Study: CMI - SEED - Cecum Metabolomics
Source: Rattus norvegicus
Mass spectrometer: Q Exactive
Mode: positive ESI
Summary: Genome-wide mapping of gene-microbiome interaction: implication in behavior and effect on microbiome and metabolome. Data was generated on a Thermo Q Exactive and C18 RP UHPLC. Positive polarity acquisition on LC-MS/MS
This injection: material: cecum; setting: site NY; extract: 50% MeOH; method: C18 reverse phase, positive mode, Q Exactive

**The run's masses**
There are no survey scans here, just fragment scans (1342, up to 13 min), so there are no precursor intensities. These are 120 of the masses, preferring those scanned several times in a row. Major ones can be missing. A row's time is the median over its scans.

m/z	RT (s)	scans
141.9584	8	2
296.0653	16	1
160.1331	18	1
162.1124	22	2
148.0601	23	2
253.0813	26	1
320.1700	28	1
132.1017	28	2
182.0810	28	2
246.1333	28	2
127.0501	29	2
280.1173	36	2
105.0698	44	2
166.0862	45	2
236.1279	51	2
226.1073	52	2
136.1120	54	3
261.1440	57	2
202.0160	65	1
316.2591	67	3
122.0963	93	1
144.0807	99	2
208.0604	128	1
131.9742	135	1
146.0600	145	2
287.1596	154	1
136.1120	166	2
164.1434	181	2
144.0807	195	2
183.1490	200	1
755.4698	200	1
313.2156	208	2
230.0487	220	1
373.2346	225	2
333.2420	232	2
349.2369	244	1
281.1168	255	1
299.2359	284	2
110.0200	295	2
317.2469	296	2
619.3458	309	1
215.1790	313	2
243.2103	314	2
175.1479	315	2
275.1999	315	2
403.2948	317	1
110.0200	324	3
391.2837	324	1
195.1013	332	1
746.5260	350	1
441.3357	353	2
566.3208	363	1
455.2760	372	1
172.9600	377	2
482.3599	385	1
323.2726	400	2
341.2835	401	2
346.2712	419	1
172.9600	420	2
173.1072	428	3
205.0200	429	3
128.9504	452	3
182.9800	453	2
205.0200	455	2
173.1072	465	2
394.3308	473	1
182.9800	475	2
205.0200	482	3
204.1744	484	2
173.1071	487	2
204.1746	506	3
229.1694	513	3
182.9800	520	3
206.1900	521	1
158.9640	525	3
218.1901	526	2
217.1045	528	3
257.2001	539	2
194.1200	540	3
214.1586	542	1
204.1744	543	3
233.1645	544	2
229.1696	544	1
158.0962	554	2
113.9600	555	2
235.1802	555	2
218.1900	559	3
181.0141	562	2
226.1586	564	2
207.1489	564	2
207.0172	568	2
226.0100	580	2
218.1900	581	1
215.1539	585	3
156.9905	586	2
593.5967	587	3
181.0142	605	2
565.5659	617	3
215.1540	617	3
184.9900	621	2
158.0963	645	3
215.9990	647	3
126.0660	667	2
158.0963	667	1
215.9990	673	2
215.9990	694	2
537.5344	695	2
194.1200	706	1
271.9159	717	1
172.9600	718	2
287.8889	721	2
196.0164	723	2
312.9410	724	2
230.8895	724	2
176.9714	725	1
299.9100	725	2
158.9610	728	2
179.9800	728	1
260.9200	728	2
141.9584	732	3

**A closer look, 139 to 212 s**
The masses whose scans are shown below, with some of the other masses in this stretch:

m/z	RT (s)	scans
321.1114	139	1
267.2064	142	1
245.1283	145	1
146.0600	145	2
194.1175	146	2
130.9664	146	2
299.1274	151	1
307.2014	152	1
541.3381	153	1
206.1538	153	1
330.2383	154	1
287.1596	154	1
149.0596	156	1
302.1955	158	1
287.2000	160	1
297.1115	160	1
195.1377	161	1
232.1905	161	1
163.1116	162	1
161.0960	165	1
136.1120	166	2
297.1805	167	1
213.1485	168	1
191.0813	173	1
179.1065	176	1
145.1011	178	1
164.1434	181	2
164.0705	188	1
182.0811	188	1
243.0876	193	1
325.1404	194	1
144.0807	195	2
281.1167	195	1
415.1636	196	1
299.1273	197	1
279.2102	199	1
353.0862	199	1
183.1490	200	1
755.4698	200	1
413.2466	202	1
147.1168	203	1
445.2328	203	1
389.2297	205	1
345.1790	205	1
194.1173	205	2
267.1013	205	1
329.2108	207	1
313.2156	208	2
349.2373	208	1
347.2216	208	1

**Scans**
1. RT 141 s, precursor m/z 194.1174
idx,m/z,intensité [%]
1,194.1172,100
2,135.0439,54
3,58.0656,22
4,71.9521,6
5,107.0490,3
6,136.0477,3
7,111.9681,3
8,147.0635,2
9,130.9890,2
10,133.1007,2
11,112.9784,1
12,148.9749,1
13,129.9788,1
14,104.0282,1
Tentatively (4-carboxyphenyl)methyl-trimethylazanium, C[N+](C)(C)Cc1ccc(C(=O)O)cc1 (C11H16NO2, [M]+). Estimated probability 0.57.
Candidates for C11H16NO2 [M]+, with the chance of each:
  0.57 (4-carboxyphenyl)methyl-trimethylazanium, C[N+](C)(C)Cc1ccc(C(=O)O)cc1
  0.06 (3-carboxyphenyl)methyl-trimethylazanium, C[N+](C)(C)Cc1cccc(C(=O)O)c1
  0.37 none of these
Peak assignments:
  194.1172 C11H16NO2+ (precursor)
  135.0439 C8H7O2+ loss of C3H9N
  107.0490 C7H7O+ loss of C4H9NO
  58.0656 C3H8N+

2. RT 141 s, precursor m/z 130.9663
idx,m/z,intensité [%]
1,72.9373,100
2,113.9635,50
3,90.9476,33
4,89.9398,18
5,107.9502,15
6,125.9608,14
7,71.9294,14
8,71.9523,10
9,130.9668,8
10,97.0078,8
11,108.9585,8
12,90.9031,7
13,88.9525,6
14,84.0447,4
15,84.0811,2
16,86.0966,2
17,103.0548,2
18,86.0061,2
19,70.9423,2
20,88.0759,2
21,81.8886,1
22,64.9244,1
Reads as inorganic or metal-containing ion. Estimated probability 0.80.

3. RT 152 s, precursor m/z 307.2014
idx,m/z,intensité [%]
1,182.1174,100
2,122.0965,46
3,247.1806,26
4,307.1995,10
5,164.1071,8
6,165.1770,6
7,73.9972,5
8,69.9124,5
C17H27N2O3+; most likely C17H26N2O3 as [M+H]+. No structure assigned. Estimated probability 0.79.
Peak assignments:
  307.1995 C17H27N2O3+ (precursor)
  247.1806 C15H23N2O+ loss of C2H4O2
  182.1174 C10H16NO2+
  164.1071 C10H14NO+
  122.0965 C8H12N+

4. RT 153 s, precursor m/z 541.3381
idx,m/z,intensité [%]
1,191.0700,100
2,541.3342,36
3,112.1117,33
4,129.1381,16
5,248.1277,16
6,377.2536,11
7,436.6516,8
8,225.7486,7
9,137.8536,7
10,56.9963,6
C30H45N4O5+; most likely C30H44N4O5 as [M+H]+. No structure assigned. A better scan would help confirm this. Estimated probability 0.82.
Peak assignments:
  541.3342 C30H45N4O5+ (precursor)
  377.2536 C20H33N4O3+
  248.1277 C14H18NO3+
  191.0700 C11H11O3+
  129.1381 C7H17N2+
  112.1117 C7H14N+
  56.9963 C2HO2+

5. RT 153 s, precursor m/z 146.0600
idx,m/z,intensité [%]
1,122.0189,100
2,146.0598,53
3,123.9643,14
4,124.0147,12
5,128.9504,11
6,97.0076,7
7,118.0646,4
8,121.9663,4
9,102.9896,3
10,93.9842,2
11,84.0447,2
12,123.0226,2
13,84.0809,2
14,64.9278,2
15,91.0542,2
Composition C9H8NO+; not identified further. A better scan would help confirm this. Some main peaks are unassigned, so the spectrum may be mixed.

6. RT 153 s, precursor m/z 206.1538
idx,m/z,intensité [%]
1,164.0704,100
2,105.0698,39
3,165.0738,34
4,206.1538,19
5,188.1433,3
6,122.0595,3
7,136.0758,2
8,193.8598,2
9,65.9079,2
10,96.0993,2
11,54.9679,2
Ion formula probably C13H20NO+. Some main peaks are unassigned, so the spectrum may be mixed.

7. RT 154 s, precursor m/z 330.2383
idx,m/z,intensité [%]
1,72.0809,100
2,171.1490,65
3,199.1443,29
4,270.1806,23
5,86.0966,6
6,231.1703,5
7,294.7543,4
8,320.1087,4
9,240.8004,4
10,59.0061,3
C16H32N3O4+; most likely C16H31N3O4 as [M+H]+. No structure assigned. Estimated probability 0.97.
Candidates for C16H31N3O4 [M+H]+, with the chance of each:
  0.29 Val-Val-Leu, CC(C)CC(NC(=O)C(NC(=O)C(N)C(C)C)C(C)C)C(=O)O
  0.18 Val-Val-Ile, CCC(C)C(NC(=O)C(NC(=O)C(N)C(C)C)C(C)C)C(=O)O
  0.53 none of these
Peak assignments:
  270.1806 C13H24N3O3+ loss of C3H8O
  231.1703 C11H23N2O3+ loss of C5H9NO
  199.1443 C10H19N2O2+
  171.1490 C9H19N2O+
  86.0966 C5H12N+
  72.0809 C4H10N+

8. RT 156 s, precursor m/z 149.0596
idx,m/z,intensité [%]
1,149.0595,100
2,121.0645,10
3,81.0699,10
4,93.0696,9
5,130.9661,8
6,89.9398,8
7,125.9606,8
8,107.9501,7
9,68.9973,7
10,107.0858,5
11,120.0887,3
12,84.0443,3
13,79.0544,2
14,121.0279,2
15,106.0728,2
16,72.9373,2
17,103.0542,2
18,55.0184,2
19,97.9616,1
Composition C9H9O2+; not identified further.

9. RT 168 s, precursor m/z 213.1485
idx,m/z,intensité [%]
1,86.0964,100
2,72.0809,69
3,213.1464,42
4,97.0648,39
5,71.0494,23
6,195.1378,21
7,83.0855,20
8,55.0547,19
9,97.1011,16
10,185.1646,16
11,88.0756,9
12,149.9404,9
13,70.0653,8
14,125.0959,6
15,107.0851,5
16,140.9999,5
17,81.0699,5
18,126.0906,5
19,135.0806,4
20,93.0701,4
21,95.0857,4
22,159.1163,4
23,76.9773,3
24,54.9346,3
Neutral losses: H2O to 195.1378. Small ions: 125.0959 C8H13O+, 107.0851 C8H11+, 97.1011 C7H13+, 97.0648 C6H9O+, 83.0855 C6H11+, 71.0494 C4H7O+, 55.0547 C4H7+. Formula: undetermined. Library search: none.

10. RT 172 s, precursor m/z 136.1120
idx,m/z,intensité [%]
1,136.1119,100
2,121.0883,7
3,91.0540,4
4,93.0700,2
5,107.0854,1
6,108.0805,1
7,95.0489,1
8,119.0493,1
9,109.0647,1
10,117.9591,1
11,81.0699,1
Composition C9H14N+; not identified further. Estimated probability 1.00.
Peak assignments:
  136.1119 C9H14N+ (precursor)
  121.0883 C8H11N+•
  108.0805 C7H10N+ loss of C2H4
  107.0854 C8H11+ loss of CH3N
  93.0700 C7H9+ loss of C2H5N
  91.0540 C7H7+ loss of C2H7N
  81.0699 C6H9+ loss of C3H5N

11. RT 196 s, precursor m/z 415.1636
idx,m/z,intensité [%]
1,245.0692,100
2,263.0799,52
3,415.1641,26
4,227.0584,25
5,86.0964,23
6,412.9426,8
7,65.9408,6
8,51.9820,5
Small ions: 86.0964 C5H12N+. Formula candidates: C17H27N4O6S+, score 0.18. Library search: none.

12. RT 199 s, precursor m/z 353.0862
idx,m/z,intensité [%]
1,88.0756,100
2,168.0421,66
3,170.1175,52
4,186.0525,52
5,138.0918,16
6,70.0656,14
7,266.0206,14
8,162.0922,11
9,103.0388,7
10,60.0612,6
Reads as metal adduct ion. Estimated probability 0.54.

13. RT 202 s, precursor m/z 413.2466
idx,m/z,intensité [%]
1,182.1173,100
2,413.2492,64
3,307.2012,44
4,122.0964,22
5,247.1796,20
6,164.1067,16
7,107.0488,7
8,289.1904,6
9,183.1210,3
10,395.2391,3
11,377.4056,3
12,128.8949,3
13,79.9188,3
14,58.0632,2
Formula candidates: C21H37N2O4S+, score 0.87. Top candidate: [M+H]+ of C21H36N2O4S. Under C21H37N2O4S+: assigned product ions: 307.2012 C17H27N2O3+, 289.1904 C17H25N2O2+, 247.1796 C15H23N2O+, 182.1173 C10H16NO2+, 164.1067 C10H14NO+, 122.0964 C8H12N+, 107.0488 C7H7O+. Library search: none.

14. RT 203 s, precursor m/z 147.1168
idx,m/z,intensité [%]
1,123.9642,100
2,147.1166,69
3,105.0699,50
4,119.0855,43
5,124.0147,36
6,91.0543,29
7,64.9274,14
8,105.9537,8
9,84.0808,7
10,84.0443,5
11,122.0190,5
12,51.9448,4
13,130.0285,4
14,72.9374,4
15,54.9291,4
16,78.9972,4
Ion formula probably C11H15+.

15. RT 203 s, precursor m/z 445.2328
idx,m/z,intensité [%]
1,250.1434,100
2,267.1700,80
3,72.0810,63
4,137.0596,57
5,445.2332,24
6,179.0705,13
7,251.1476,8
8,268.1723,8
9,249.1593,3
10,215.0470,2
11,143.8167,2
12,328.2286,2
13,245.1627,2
Tentatively JBIR-94, COc1cc(CCC(=O)NCCCCNC(=O)CCc2ccc(O)c(OC)c2)ccc1O (C24H32N2O6, [M+H]+). Estimated probability 0.70. Likely class: Phenols.
Candidates for C24H32N2O6 [M+H]+, with the chance of each:
  0.70 JBIR-94, COc1cc(CCC(=O)NCCCCNC(=O)CCc2ccc(O)c(OC)c2)ccc1O
  0.30 none of these
Peak assignments:
  445.2332 C24H33N2O6+ (precursor)
  267.1700 C14H23N2O3+
  250.1434 C14H20NO3+
  179.0705 C10H11O3+
  137.0596 C8H9O2+
  72.0810 C4H10N+

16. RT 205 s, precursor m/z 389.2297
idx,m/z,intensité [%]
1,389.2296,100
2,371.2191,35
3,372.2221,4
Tentatively Arbaprostil, CCCCCC(C)(O)C=CC1C(O)CC(=O)C1CC=CCCCC(=O)O (C21H34O5, [M+Na]+). Estimated probability 0.65. Likely class: Fatty Acyls.
Candidates for C21H34O5 [M+Na]+, with the chance of each:
  0.65 Arbaprostil, CCCCCC(C)(O)C=CC1C(O)CC(=O)C1CC=CCCCC(=O)O
  0.04 Prostaglandin E2 methyl ester, CCCCCC(O)C=CC1C(O)CC(=O)C1CC=CCCCC(=O)OC
  0.03 CCCCCC(O)C=CC1C(CCCCCCC(=O)O)=C(C=O)CC1O
  0.28 none of these
Peak assignments:
  389.2296 C21H34NaO5+ (precursor)
  371.2191 C21H32NaO4+ loss of H2O

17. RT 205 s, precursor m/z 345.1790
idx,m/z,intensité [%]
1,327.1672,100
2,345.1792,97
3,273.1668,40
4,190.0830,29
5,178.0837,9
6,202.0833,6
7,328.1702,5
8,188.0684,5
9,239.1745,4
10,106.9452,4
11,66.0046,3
Ion formula probably C17H26N2NaO4+. A better scan would help confirm this. Estimated probability 0.69.
Peak assignments:
  345.1792 C17H26N2NaO4+ (precursor)
  327.1672 C17H24N2NaO3+ loss of H2O
  239.1745 C13H23N2O2+
  202.0833 C10H13NNaO2+
  190.0830 C9H13NNaO2+
  188.0684 C9H11NNaO2+
  178.0837 C8H13NNaO2+

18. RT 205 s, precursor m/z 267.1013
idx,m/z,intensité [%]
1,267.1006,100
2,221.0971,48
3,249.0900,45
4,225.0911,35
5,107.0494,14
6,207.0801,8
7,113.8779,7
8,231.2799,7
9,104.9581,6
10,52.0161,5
Composition C17H15O3+; not identified further. Estimated probability 1.00.
Peak assignments:
  267.1006 C17H15O3+ (precursor)
  249.0900 C17H13O2+ loss of H2O
  225.0911 C15H13O2+ loss of C2H2O
  207.0801 C15H11O+ loss of C2H4O2
  107.0494 C7H7O+

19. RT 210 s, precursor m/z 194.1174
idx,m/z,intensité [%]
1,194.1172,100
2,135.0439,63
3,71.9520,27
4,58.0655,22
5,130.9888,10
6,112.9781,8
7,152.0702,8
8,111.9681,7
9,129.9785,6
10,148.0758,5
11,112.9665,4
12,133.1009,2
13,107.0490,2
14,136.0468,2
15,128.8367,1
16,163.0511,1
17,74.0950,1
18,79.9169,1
C11H16NO2+; most likely C11H16NO2 as [M]+. No structure assigned. Estimated probability 0.81.
Candidates for C11H16NO2 [M]+, with the chance of each:
  0.48 (4-carboxyphenyl)methyl-trimethylazanium, C[N+](C)(C)Cc1ccc(C(=O)O)cc1
  0.03 (3-carboxyphenyl)methyl-trimethylazanium, C[N+](C)(C)Cc1cccc(C(=O)O)c1
  0.49 none of these
Peak assignments:
  194.1172 C11H16NO2+ (precursor)
  152.0702 C8H10NO2+ loss of C3H6
  148.0758 C9H10NO+ loss of C2H6O
  135.0439 C8H7O2+ loss of C3H9N
  58.0655 C3H8N+

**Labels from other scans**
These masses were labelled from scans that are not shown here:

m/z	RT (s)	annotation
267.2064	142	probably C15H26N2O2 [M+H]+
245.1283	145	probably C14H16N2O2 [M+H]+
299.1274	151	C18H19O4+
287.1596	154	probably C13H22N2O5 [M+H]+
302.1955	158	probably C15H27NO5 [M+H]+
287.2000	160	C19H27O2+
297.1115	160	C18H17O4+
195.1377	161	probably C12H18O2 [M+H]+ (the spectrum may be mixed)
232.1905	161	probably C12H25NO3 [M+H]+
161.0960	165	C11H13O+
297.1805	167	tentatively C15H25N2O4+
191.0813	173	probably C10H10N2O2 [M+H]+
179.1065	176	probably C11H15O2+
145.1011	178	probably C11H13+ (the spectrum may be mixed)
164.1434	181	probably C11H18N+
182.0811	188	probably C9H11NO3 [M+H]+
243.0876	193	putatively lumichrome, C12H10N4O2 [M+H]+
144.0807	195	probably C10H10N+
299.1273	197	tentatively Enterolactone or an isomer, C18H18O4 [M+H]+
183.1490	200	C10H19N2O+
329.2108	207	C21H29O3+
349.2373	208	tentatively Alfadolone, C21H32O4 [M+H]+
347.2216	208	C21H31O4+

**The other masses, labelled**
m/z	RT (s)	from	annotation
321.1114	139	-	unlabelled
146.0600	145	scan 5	probably C9H8NO+ (the spectrum may be mixed)
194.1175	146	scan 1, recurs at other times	tentatively (4-carboxyphenyl)methyl-trimethylazanium, C11H16NO2 [M]+, usually a lab contaminant (perhaps background, or a peak's tail)
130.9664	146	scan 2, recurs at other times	probably an inorganic or metal-containing ion (perhaps background, or a peak's tail)
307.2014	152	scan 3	probably C17H26N2O3 [M+H]+
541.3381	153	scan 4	probably C30H44N4O5 [M+H]+
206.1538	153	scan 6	tentatively C13H20NO+ (the spectrum may be mixed)
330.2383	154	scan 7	probably C16H31N3O4 [M+H]+
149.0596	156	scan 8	probably C9H9O2+
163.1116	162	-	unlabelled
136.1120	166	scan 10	C9H14N+
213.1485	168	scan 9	unlabelled
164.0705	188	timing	probably [M+H-H2O]+ of the molecule that gives 182.0811 (C9H11NO3)
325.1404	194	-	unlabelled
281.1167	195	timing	probably [M+H-H2O]+ of the molecule that gives 299.1273 (tentatively Enterolactone or an isomer)
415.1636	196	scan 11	unlabelled
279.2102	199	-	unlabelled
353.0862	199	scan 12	probably a metal adduct ion
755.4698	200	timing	probably [2M+Na]+ of the molecule that gives 389.2297 (tentatively Arbaprostil)
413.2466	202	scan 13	unlabelled
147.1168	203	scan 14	tentatively C11H15+
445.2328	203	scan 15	tentatively JBIR-94, C24H32N2O6 [M+H]+
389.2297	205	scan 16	tentatively Arbaprostil, C21H34O5 [M+Na]+
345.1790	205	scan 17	tentatively C17H26N2NaO4+
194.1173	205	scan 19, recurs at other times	probably C11H16NO2 [M]+ (perhaps background, or a peak's tail)
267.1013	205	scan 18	C17H15O3+
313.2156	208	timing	probably [M+H-2H2O]+ of the molecule that gives 349.2373 (tentatively Alfadolone)

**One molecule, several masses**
- At 188 s, 2 masses probably come from one molecule, C9H11NO3: 182.0811 [M+H]+ and 164.0705 [M+H-H2O]+.
- At 197 s, 2 masses probably come from one molecule, tentatively Enterolactone or an isomer (C18H18O4): 299.1273 [M+H]+ and 281.1167 [M+H-H2O]+.
- At 205 s, 2 masses probably come from one molecule, tentatively Arbaprostil (C21H34O5): 389.2297 [M+Na]+ and 755.4698 [2M+Na]+.
- At 208 s, 2 masses probably come from one molecule, tentatively Alfadolone (C21H32O4): 349.2373 [M+H]+ and 313.2156 [M+H-2H2O]+.